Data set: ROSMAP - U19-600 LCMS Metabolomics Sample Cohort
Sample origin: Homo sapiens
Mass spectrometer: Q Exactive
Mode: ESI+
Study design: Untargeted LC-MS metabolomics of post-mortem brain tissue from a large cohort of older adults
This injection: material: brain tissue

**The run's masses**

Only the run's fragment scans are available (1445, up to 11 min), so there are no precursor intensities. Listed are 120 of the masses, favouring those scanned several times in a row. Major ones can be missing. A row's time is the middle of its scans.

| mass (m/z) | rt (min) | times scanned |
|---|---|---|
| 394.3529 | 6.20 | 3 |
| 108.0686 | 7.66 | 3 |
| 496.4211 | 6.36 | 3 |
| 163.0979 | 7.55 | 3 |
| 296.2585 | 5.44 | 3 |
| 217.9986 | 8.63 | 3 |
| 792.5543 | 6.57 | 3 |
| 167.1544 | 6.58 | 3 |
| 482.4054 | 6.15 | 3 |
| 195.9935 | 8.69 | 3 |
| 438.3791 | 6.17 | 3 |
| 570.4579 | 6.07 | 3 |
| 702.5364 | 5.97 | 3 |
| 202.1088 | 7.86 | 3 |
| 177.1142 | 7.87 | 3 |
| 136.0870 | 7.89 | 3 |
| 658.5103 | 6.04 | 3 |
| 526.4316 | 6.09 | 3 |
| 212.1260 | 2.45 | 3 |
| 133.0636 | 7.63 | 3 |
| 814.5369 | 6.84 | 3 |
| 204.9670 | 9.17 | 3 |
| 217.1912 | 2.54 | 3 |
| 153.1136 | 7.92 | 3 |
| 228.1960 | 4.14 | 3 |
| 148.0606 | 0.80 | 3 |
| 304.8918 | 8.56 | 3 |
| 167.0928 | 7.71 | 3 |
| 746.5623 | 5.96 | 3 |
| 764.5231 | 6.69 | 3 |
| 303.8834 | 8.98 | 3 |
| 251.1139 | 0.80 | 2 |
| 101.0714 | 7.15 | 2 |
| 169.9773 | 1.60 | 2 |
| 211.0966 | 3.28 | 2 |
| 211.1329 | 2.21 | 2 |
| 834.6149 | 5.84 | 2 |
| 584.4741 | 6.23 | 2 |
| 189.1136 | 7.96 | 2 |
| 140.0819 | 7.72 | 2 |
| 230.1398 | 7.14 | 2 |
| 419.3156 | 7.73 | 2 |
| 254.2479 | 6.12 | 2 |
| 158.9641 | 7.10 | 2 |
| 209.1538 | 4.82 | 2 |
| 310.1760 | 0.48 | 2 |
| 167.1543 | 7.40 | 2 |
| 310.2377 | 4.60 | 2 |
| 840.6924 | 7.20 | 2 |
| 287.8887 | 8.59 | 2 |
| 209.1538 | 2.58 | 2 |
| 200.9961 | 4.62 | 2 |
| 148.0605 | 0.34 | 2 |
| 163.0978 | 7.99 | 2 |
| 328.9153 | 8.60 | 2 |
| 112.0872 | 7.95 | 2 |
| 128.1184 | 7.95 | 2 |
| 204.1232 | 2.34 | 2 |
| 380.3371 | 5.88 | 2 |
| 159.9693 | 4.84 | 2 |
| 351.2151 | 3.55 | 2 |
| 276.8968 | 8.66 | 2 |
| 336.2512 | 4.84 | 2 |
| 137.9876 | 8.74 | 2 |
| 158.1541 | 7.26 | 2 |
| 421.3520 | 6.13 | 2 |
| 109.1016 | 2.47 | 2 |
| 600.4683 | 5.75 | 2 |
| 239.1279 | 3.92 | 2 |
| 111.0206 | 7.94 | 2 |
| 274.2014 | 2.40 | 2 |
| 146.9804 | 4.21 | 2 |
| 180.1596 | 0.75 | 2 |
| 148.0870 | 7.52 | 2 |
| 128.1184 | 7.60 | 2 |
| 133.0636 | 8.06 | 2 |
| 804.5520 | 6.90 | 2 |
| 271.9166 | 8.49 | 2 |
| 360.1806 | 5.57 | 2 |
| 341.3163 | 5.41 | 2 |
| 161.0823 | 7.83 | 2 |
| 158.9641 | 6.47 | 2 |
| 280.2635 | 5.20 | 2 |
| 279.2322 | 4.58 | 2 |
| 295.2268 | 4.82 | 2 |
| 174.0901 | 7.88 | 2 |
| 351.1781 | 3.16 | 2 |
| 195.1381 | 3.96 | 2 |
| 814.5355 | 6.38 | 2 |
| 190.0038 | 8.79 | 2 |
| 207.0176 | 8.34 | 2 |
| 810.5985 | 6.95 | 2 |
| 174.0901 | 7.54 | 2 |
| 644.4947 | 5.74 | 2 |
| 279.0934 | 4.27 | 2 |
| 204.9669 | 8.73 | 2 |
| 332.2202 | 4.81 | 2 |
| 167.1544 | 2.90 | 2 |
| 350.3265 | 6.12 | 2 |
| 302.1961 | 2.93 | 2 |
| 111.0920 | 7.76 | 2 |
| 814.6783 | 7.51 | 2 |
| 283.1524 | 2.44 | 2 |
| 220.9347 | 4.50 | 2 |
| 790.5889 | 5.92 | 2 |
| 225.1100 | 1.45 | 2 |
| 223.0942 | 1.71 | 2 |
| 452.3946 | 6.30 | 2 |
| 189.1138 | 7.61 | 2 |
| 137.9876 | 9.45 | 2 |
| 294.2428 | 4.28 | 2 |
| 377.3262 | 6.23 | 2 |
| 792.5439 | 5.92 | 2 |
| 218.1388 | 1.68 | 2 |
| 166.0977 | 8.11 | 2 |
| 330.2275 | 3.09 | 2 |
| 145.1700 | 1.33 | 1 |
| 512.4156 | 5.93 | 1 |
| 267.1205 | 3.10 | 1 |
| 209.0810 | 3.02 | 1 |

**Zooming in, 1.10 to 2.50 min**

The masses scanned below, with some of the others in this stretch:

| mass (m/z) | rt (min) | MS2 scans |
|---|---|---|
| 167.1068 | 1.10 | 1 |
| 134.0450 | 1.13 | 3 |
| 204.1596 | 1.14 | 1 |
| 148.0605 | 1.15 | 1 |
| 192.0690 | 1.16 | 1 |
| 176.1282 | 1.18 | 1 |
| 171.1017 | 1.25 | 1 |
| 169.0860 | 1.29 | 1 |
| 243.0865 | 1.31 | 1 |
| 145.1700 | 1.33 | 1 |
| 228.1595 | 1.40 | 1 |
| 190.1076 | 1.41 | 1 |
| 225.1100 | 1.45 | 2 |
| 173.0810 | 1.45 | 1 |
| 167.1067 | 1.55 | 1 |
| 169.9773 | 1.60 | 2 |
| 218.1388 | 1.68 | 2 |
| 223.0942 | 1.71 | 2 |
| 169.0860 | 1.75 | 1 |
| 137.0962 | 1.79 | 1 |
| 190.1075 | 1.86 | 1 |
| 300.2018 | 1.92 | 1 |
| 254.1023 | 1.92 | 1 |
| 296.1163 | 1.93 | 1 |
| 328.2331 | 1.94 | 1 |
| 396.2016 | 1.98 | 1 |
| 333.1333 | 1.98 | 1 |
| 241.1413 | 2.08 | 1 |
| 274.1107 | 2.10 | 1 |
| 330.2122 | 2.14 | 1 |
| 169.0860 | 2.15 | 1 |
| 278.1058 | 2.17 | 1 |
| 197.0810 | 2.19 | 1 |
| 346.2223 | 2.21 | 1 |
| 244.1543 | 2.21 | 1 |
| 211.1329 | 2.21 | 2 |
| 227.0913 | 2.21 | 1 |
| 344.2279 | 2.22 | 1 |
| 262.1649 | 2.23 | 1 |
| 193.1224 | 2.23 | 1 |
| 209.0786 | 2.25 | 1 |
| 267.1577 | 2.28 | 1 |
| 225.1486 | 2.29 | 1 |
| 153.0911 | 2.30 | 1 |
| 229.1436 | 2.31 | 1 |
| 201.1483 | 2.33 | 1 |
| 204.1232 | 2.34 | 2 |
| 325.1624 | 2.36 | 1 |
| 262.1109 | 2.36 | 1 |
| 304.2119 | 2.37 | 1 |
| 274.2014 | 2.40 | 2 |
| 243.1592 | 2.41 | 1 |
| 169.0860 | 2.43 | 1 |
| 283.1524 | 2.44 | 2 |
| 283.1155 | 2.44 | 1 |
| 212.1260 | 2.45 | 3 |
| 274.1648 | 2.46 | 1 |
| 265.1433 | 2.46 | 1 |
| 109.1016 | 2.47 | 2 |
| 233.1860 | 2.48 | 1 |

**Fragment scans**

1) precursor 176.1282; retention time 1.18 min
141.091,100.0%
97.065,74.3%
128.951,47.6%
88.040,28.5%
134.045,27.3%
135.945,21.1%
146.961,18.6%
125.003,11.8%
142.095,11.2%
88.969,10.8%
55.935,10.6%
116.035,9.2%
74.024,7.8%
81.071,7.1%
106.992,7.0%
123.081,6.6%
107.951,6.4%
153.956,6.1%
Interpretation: Composition C8H18NO3+; not identified further.
Peaks: 141.091 = C8H13O2+; 123.081 = C8H11O+; 97.065 = C6H9O+; 81.071 = C6H9+

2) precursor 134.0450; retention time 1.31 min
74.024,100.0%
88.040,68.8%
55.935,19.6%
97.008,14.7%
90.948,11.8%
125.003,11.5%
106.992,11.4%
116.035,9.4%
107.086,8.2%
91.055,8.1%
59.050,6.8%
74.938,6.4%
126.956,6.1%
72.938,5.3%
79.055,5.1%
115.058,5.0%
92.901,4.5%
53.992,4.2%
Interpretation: [M+H]+ of C4H7NO4: Aspartic acid, NC(CC(=O)O)C(=O)O. Likely class: Carboxylic acids and derivatives.
Candidates for C4H7NO4 [M+H]+, with the chance of each: Aspartic acid, NC(CC(=O)O)C(=O)O, p=0.95; none of these, p=0.05
Peaks: 116.035 = C4H6NO3+; 88.040 = C3H6NO2+; 74.024 = C2H4NO2+; 59.050 = C3H7O+

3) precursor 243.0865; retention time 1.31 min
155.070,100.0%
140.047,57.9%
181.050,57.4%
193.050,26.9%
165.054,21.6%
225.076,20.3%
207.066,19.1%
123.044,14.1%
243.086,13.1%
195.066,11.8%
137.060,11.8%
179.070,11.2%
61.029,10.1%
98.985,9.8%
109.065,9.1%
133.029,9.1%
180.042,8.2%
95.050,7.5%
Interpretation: Ion C11H15O6+, likely [M+H]+ of C11H14O6; structure open. Likely class: Organooxygen compounds.
Candidates for C11H14O6 [M+H]+, with the chance of each: 2,3-dihydroxy-1-(4-hydroxy-3,5-dimethoxyphenyl)propan-1-one, COc1cc(C(=O)C(O)CO)cc(OC)c1O, p=0.44; none of these, p=0.56
Peaks: 243.086 = C11H15O6+ (precursor); 225.076 = C11H13O5+; 207.066 = C11H11O4+; 195.066 = C10H11O4+; 193.050 = C10H9O4+; 181.050 = C9H9O4+; 179.070 = C10H11O3+; 165.054 = C9H9O3+; 155.070 = C8H11O3+; 140.047 = C7H8O3+•; 137.060 = C8H9O2+; 133.029 = C8H5O2+; 123.044 = C7H7O2+; 109.065 = C7H9O+; 95.050 = C6H7O+; 61.029 = C2H5O2+

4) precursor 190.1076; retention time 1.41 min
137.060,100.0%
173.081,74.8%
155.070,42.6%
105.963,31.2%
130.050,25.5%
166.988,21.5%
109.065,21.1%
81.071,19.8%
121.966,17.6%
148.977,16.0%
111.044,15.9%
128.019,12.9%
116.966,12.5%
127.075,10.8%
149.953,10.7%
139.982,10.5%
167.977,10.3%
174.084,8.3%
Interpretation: Composition C8H16NO4+; not identified further.
Peaks: 173.081 = C8H13O4+; 155.070 = C8H11O3+; 137.060 = C8H9O2+; 127.075 = C7H11O2+; 111.044 = C6H7O2+; 109.065 = C7H9O+; 81.071 = C6H9+

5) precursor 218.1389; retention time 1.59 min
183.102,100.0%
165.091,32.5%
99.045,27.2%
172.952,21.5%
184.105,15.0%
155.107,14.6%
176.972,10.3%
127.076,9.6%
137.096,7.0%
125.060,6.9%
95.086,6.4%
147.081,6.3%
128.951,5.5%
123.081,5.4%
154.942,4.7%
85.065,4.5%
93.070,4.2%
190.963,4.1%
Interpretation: Ion C10H20NO4+, likely [M+NH4]+ of C10H16O4; structure open.
Candidates for C10H16O4 [M+NH4]+, with the chance of each: 6,9-dioxo-decanoic acid, CC(=O)CCC(=O)CCCCC(=O)O, p=0.29; none of these, p=0.71
Peaks: 183.102 = C10H15O3+; 165.091 = C10H13O2+; 155.107 = C9H15O2+; 147.081 = C10H11O+; 137.096 = C9H13O+; 127.076 = C7H11O2+; 125.060 = C7H9O2+; 123.081 = C8H11O+; 99.045 = C5H7O2+; 95.086 = C7H11+; 93.070 = C7H9+; 85.065 = C5H9O+

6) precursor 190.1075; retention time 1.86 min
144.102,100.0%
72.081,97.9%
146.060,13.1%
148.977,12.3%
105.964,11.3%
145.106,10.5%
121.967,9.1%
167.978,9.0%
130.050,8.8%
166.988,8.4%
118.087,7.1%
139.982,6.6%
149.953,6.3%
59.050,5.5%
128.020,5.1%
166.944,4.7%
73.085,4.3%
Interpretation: Composition C8H16NO4+; not identified further. Likely class: Carboxylic acids and derivatives.
Peaks: 144.102 = C7H14NO2+; 130.050 = C5H8NO3+; 118.087 = C5H12NO2+; 72.081 = C4H10N+; 59.050 = C3H7O+

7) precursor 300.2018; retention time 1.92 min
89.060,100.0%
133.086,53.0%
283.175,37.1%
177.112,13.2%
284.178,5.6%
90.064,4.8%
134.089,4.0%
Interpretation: [M+NH4]+ of C12H26O7: Hexaethylene glycol, OCCOCCOCCOCCOCCOCCO. Likely class: Organooxygen compounds.
Candidates for C12H26O7 [M+NH4]+, with the chance of each: Hexaethylene glycol, OCCOCCOCCOCCOCCOCCO, p=0.94; none of these, p=0.06
Peaks: 283.175 = C12H27O7+; 133.086 = C6H13O3+; 89.060 = C4H9O2+

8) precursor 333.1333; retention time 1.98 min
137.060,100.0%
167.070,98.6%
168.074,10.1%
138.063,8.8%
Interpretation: Composition C18H21O6+; not identified further.
Peaks: 167.070 = C9H11O3+; 137.060 = C8H9O2+

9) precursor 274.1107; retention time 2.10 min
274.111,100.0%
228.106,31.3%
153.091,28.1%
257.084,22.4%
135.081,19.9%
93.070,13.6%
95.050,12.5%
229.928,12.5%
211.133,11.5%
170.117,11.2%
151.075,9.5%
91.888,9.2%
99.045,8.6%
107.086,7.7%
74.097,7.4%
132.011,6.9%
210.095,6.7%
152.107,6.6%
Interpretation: Composition C12H20NO4S+; not identified further. Likely class: Carboxylic acids and derivatives.
Peaks: 274.111 = C12H20NO4S+ (precursor); 257.084 = C12H17O4S+; 228.106 = C11H18NO2S+; 211.133 = C12H19O3+; 210.095 = C11H16NOS+; 170.117 = C9H16NO2+; 153.091 = C9H13O2+; 152.107 = C9H14NO+; 151.075 = C9H11O2+; 135.081 = C9H11O+; 132.011 = C4H6NO2S+; 107.086 = C8H11+; 99.045 = C5H7O2+; 95.050 = C6H7O+; 93.070 = C7H9+; 74.097 = C4H12N+

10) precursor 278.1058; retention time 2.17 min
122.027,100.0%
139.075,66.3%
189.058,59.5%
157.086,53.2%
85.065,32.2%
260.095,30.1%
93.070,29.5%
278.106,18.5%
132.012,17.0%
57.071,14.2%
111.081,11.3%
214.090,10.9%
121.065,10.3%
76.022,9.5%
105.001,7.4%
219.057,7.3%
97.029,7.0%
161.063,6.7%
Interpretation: Ion C11H20NO5S+, likely [M+H]+ of C11H19NO5S; structure open. Likely class: Carboxylic acids and derivatives.
Peaks: 278.106 = C11H20NO5S+ (precursor); 260.095 = C11H18NO4S+; 214.090 = C10H16NO2S+; 189.058 = C8H13O3S+; 161.063 = C7H13O2S+; 157.086 = C8H13O3+; 139.075 = C8H11O2+; 132.012 = C4H6NO2S+; 122.027 = C3H8NO2S+; 121.065 = C8H9O+; 111.081 = C7H11O+; 105.001 = C3H5O2S+; 97.029 = C5H5O2+; 93.070 = C7H9+; 85.065 = C5H9O+; 76.022 = C2H6NS+; 57.071 = C4H9+

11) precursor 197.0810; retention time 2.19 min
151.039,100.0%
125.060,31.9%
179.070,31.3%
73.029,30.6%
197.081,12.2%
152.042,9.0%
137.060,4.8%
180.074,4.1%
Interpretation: Ion C10H13O4+, likely [M+H]+ of C10H12O4; structure open. Likely class: Organooxygen compounds.
Candidates for C10H12O4 [M+H]+, with the chance of each: beta-Hydroxypropiovanillone, COc1cc(C(=O)CCO)ccc1O, p=0.12; none of these, p=0.88
Peaks: 197.081 = C10H13O4+ (precursor); 179.070 = C10H11O3+; 151.039 = C8H7O3+; 137.060 = C8H9O2+; 125.060 = C7H9O2+; 73.029 = C3H5O2+

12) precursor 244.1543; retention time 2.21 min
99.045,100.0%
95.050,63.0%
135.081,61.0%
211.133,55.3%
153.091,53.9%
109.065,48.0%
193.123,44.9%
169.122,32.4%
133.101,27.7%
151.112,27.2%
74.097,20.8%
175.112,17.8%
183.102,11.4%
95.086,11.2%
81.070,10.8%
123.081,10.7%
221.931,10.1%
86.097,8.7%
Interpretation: Composition C12H22NO4+; not identified further.
Peaks: 183.102 = C10H15O3+; 169.122 = C10H17O2+; 153.091 = C9H13O2+; 151.112 = C10H15O+; 135.081 = C9H11O+; 133.101 = C10H13+; 123.081 = C8H11O+; 109.065 = C7H9O+; 99.045 = C5H7O2+; 95.086 = C7H11+; 95.050 = C6H7O+; 86.097 = C5H12N+; 81.070 = C6H9+; 74.097 = C4H12N+

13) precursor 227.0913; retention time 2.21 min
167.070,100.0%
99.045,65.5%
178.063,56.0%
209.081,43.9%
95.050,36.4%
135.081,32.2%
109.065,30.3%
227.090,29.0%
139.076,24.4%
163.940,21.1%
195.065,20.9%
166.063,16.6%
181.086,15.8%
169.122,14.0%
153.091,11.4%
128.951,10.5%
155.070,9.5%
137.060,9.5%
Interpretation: Ion C11H15O5+, likely [M+H]+ of C11H14O5; structure open.
Peaks: 227.090 = C11H15O5+ (precursor); 209.081 = C11H13O4+; 195.065 = C10H11O4+; 181.086 = C10H13O3+; 178.063 = C10H10O3+•; 167.070 = C9H11O3+; 166.063 = C9H10O3+•; 155.070 = C8H11O3+; 153.091 = C9H13O2+; 139.076 = C8H11O2+; 137.060 = C8H9O2+; 135.081 = C9H11O+; 109.065 = C7H9O+; 99.045 = C5H7O2+; 95.050 = C6H7O+

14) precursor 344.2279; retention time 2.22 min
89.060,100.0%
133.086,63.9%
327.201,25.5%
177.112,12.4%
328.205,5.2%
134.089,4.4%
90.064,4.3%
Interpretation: [M+NH4]+ of C14H30O8: heptaethylene glycol, OCCOCCOCCOCCOCCOCCOCCO. Likely class: Organooxygen compounds.
Candidates for C14H30O8 [M+NH4]+, with the chance of each: heptaethylene glycol, OCCOCCOCCOCCOCCOCCOCCO, p=0.96; none of these, p=0.04
Peaks: 327.201 = C14H31O8+; 177.112 = C8H17O4+; 133.086 = C6H13O3+; 89.060 = C4H9O2+

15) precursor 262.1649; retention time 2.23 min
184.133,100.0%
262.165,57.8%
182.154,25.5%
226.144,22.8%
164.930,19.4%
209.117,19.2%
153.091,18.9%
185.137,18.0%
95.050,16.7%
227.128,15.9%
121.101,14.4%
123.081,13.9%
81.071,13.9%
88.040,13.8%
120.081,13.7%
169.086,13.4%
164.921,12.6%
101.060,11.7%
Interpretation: Ion C12H24NO5+, likely [M+H]+ of C12H23NO5; structure open.
Peaks: 262.165 = C12H24NO5+ (precursor); 227.128 = C12H19O4+; 226.144 = C12H20NO3+; 209.117 = C12H17O3+; 184.133 = C10H18NO2+; 182.154 = C11H20NO+; 169.086 = C9H13O3+; 153.091 = C9H13O2+; 123.081 = C8H11O+; 121.101 = C9H13+; 120.081 = C8H10N+; 101.060 = C5H9O2+; 95.050 = C6H7O+; 88.040 = C3H6NO2+; 81.071 = C6H9+

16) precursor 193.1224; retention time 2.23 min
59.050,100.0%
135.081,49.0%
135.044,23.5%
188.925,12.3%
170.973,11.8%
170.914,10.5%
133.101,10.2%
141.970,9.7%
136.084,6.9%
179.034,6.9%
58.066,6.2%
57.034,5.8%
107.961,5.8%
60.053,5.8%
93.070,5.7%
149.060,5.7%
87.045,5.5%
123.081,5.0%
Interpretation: Composition C12H17O2+; not identified further.
Candidates for C12H16O2 [M+H]+, with the chance of each: 4-Methyl-2-(1-phenylethyl)-1,3-dioxolane, CC1COC(C(C)c2ccccc2)O1, p=0.19; none of these, p=0.81
Peaks: 149.060 = C9H9O2+; 135.081 = C9H11O+; 135.044 = C8H7O2+; 133.101 = C10H13+; 123.081 = C8H11O+; 93.070 = C7H9+; 87.045 = C4H7O2+; 59.050 = C3H7O+; 57.034 = C3H5O+

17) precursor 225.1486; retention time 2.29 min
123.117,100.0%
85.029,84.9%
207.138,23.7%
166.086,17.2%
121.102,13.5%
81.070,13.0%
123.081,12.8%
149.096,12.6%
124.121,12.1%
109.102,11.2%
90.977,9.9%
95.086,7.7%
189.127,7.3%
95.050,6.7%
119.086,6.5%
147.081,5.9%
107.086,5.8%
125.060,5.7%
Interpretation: Composition C13H21O3+; not identified further.
Peaks: 207.138 = C13H19O2+; 189.127 = C13H17O+; 149.096 = C10H13O+; 147.081 = C10H11O+; 125.060 = C7H9O2+; 123.117 = C9H15+; 123.081 = C8H11O+; 121.102 = C9H13+; 119.086 = C9H11+; 109.102 = C8H13+; 107.086 = C8H11+; 95.086 = C7H11+; 95.050 = C6H7O+; 85.029 = C4H5O2+; 81.070 = C6H9+

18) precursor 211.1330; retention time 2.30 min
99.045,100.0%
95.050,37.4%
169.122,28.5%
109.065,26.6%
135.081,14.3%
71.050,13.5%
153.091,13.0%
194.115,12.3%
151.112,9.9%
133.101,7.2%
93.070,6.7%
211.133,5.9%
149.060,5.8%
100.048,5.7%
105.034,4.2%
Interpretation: Composition C12H19O3+; not identified further.
Peaks: 211.133 = C12H19O3+ (precursor); 169.122 = C10H17O2+; 153.091 = C9H13O2+; 151.112 = C10H15O+; 149.060 = C9H9O2+; 135.081 = C9H11O+; 133.101 = C10H13+; 109.065 = C7H9O+; 105.034 = C7H5O+; 99.045 = C5H7O2+; 95.050 = C6H7O+; 93.070 = C7H9+; 71.050 = C4H7O+

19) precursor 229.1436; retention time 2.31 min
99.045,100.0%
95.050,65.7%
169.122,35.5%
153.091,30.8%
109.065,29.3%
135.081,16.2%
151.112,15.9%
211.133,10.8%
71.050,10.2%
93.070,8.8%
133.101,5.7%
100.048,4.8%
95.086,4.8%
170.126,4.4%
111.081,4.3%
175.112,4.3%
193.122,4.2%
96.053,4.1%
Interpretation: Ion C12H21O4+, likely [M+H]+ of C12H20O4; structure open.
Peaks: 211.133 = C12H19O3+; 193.122 = C12H17O2+; 175.112 = C12H15O+; 169.122 = C10H17O2+; 153.091 = C9H13O2+; 151.112 = C10H15O+; 135.081 = C9H11O+; 133.101 = C10H13+; 111.081 = C7H11O+; 109.065 = C7H9O+; 99.045 = C5H7O2+; 95.086 = C7H11+; 95.050 = C6H7O+; 93.070 = C7H9+; 71.050 = C4H7O+

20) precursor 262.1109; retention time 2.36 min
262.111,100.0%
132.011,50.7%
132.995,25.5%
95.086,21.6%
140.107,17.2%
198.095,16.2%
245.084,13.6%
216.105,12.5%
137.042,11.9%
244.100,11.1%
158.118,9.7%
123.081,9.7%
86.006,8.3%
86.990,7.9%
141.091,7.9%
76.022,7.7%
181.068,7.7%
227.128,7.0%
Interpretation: Ion C11H20NO4S+, likely [M+H]+ of C11H19NO4S; structure open. Likely class: Carboxylic acids and derivatives.
Candidates for C11H19NO4S [M+H]+, with the chance of each: O=C(O)CCCCCCC1NC(C(=O)O)CS1 (in silico), p=0.18; none of these, p=0.82
Peaks: 262.111 = C11H20NO4S+ (precursor); 245.084 = C11H17O4S+; 244.100 = C11H18NO3S+; 216.105 = C10H18NO2S+; 198.095 = C10H16NOS+; 181.068 = C10H13OS+; 158.118 = C8H16NO2+; 141.091 = C8H13O2+; 140.107 = C8H14NO+; 137.042 = C8H9S+; 132.995 = C4H5O3S+; 132.011 = C4H6NO2S+; 123.081 = C8H11O+; 95.086 = C7H11+; 86.990 = C3H3OS+; 86.006 = C3H4NS+; 76.022 = C2H6NS+

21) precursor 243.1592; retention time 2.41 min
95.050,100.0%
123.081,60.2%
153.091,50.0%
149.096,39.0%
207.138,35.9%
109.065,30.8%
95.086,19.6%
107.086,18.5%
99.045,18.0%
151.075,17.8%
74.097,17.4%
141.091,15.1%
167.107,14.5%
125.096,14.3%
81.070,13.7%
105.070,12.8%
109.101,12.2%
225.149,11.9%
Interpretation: Composition C13H23O4+; not identified further.
Peaks: 225.149 = C13H21O3+; 207.138 = C13H19O2+; 167.107 = C10H15O2+; 153.091 = C9H13O2+; 149.096 = C10H13O+; 141.091 = C8H13O2+; 125.096 = C8H13O+; 123.081 = C8H11O+; 109.101 = C8H13+; 109.065 = C7H9O+; 107.086 = C8H11+; 105.070 = C8H9+; 99.045 = C5H7O2+; 95.086 = C7H11+; 95.050 = C6H7O+; 81.070 = C6H9+

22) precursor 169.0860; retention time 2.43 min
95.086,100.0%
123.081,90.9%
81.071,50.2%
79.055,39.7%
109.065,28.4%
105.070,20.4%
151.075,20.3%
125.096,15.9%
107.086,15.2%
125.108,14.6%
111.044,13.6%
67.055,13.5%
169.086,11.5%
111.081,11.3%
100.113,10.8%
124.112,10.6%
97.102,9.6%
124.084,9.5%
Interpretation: Composition C9H13O3+; not identified further.
Peaks: 169.086 = C9H13O3+ (precursor); 151.075 = C9H11O2+; 125.096 = C8H13O+; 123.081 = C8H11O+; 111.081 = C7H11O+; 111.044 = C6H7O2+; 109.065 = C7H9O+; 107.086 = C8H11+; 105.070 = C8H9+; 97.102 = C7H13+; 95.086 = C7H11+; 81.071 = C6H9+; 79.055 = C6H7+; 67.055 = C5H7+

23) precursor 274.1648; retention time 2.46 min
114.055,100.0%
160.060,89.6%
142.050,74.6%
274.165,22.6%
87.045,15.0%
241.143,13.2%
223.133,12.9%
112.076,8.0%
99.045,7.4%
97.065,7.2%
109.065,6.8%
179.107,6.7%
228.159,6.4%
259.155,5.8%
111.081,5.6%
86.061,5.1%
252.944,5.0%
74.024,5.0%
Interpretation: Ion C13H24NO5+, likely [M+H]+ of C13H23NO5; structure open. Likely class: Carboxylic acids and derivatives.
Candidates for C13H23NO5 [M+H]+, with the chance of each: CCCCCC(=O)CC(NCCCC(=O)O)C(=O)O (in silico), p=0.21; none of these, p=0.79
Peaks: 274.165 = C13H24NO5+ (precursor); 228.159 = C12H22NO3+; 179.107 = C11H15O2+; 160.060 = C6H10NO4+; 142.050 = C6H8NO3+; 114.055 = C5H8NO2+; 112.076 = C6H10NO+; 111.081 = C7H11O+; 109.065 = C7H9O+; 99.045 = C5H7O2+; 97.065 = C6H9O+; 87.045 = C4H7O2+; 86.061 = C4H8NO+; 74.024 = C2H4NO2+

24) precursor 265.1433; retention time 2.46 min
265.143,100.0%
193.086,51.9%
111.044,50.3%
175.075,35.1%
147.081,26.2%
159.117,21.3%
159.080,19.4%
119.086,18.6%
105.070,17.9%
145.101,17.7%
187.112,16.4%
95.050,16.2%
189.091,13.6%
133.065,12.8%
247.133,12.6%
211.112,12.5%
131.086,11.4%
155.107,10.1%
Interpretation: Composition C15H21O4+; not identified further.
Peaks: 265.143 = C15H21O4+ (precursor); 247.133 = C15H19O3+; 211.112 = C15H15O+; 193.086 = C11H13O3+; 189.091 = C12H13O2+; 187.112 = C13H15O+; 175.075 = C11H11O2+; 159.117 = C12H15+; 159.080 = C11H11O+; 155.107 = C9H15O2+; 147.081 = C10H11O+; 145.101 = C11H13+; 133.065 = C9H9O+; 131.086 = C10H11+; 119.086 = C9H11+; 111.044 = C6H7O2+; 105.070 = C8H9+; 95.050 = C6H7O+

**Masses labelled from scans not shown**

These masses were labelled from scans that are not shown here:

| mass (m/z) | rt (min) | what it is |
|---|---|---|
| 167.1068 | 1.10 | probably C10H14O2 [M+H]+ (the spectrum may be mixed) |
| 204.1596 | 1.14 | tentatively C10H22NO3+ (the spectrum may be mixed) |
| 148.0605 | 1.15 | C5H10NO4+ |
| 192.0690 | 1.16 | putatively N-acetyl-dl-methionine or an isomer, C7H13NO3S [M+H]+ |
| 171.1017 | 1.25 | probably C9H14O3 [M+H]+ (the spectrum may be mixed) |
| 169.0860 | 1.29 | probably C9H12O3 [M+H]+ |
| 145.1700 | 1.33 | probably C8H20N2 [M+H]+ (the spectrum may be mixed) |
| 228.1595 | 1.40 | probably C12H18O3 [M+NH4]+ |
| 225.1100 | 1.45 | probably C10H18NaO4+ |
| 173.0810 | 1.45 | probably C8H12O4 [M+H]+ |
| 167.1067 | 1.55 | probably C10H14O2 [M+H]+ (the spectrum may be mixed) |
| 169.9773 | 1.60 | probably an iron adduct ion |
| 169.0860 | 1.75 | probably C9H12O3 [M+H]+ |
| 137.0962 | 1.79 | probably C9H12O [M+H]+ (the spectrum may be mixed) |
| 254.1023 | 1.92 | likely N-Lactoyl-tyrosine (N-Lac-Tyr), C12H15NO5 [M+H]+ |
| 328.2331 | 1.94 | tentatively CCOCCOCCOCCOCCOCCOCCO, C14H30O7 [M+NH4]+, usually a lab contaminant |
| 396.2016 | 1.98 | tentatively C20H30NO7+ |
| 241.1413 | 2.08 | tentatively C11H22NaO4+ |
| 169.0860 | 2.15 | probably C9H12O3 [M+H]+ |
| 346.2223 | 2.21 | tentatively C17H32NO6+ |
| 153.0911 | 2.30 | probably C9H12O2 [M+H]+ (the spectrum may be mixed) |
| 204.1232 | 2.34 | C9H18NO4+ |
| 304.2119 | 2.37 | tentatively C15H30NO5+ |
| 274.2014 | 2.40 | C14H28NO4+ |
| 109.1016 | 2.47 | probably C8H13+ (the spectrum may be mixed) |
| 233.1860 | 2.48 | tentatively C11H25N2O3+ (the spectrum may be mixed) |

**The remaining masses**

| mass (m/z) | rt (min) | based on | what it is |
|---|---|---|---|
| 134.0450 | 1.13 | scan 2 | Aspartic acid, C4H7NO4 [M+H]+ |
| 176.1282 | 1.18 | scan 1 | C8H18NO3+ |
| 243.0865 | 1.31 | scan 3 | probably C11H14O6 [M+H]+ |
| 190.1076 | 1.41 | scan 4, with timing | probably [M+NH4]+ of the molecule that gives 173.0810 (C8H12O4) |
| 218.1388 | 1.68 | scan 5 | probably C10H16O4 [M+NH4]+ |
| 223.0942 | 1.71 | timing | probably [M+Na]+ of the molecule that gives 218.1388 (C10H16O4) |
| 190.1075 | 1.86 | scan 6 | C8H16NO4+ |
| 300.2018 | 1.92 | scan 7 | Hexaethylene glycol, C12H26O7 [M+NH4]+, usually a lab contaminant |
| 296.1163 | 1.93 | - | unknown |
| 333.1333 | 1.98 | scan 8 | C18H21O6+ |
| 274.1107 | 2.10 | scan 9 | C12H20NO4S+ |
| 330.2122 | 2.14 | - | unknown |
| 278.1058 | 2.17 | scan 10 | probably C11H19NO5S [M+H]+ |
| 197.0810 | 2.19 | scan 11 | probably C10H12O4 [M+H]+ |
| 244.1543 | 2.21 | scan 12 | C12H22NO4+ |
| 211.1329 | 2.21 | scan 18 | C12H19O3+ |
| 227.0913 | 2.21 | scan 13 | probably C11H14O5 [M+H]+ |
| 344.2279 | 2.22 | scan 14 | heptaethylene glycol, C14H30O8 [M+NH4]+, usually a lab contaminant |
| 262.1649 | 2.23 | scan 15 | probably C12H23NO5 [M+H]+ |
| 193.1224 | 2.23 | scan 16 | C12H17O2+ |
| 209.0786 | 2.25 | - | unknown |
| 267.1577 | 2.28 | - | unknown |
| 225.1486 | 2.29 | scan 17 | C13H21O3+ |
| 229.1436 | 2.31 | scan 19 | probably C12H20O4 [M+H]+ |
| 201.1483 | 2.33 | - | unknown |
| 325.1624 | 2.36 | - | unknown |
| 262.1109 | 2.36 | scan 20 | probably C11H19NO4S [M+H]+ |
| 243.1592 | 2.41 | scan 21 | C13H23O4+ |
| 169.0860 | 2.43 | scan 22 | C9H13O3+ |
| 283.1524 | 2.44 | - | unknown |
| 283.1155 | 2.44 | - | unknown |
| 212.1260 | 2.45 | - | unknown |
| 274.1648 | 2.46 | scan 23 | probably C13H23NO5 [M+H]+ |
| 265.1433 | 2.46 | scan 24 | C15H21O4+ |

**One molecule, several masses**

- At 1.45 min, 2 masses probably come from one molecule, C8H12O4: 173.0810 [M+H]+ and 190.1076 [M+NH4]+.
- At 1.68 min, 2 masses probably come from one molecule, C10H16O4: 218.1388 [M+NH4]+ and 223.0942 [M+Na]+.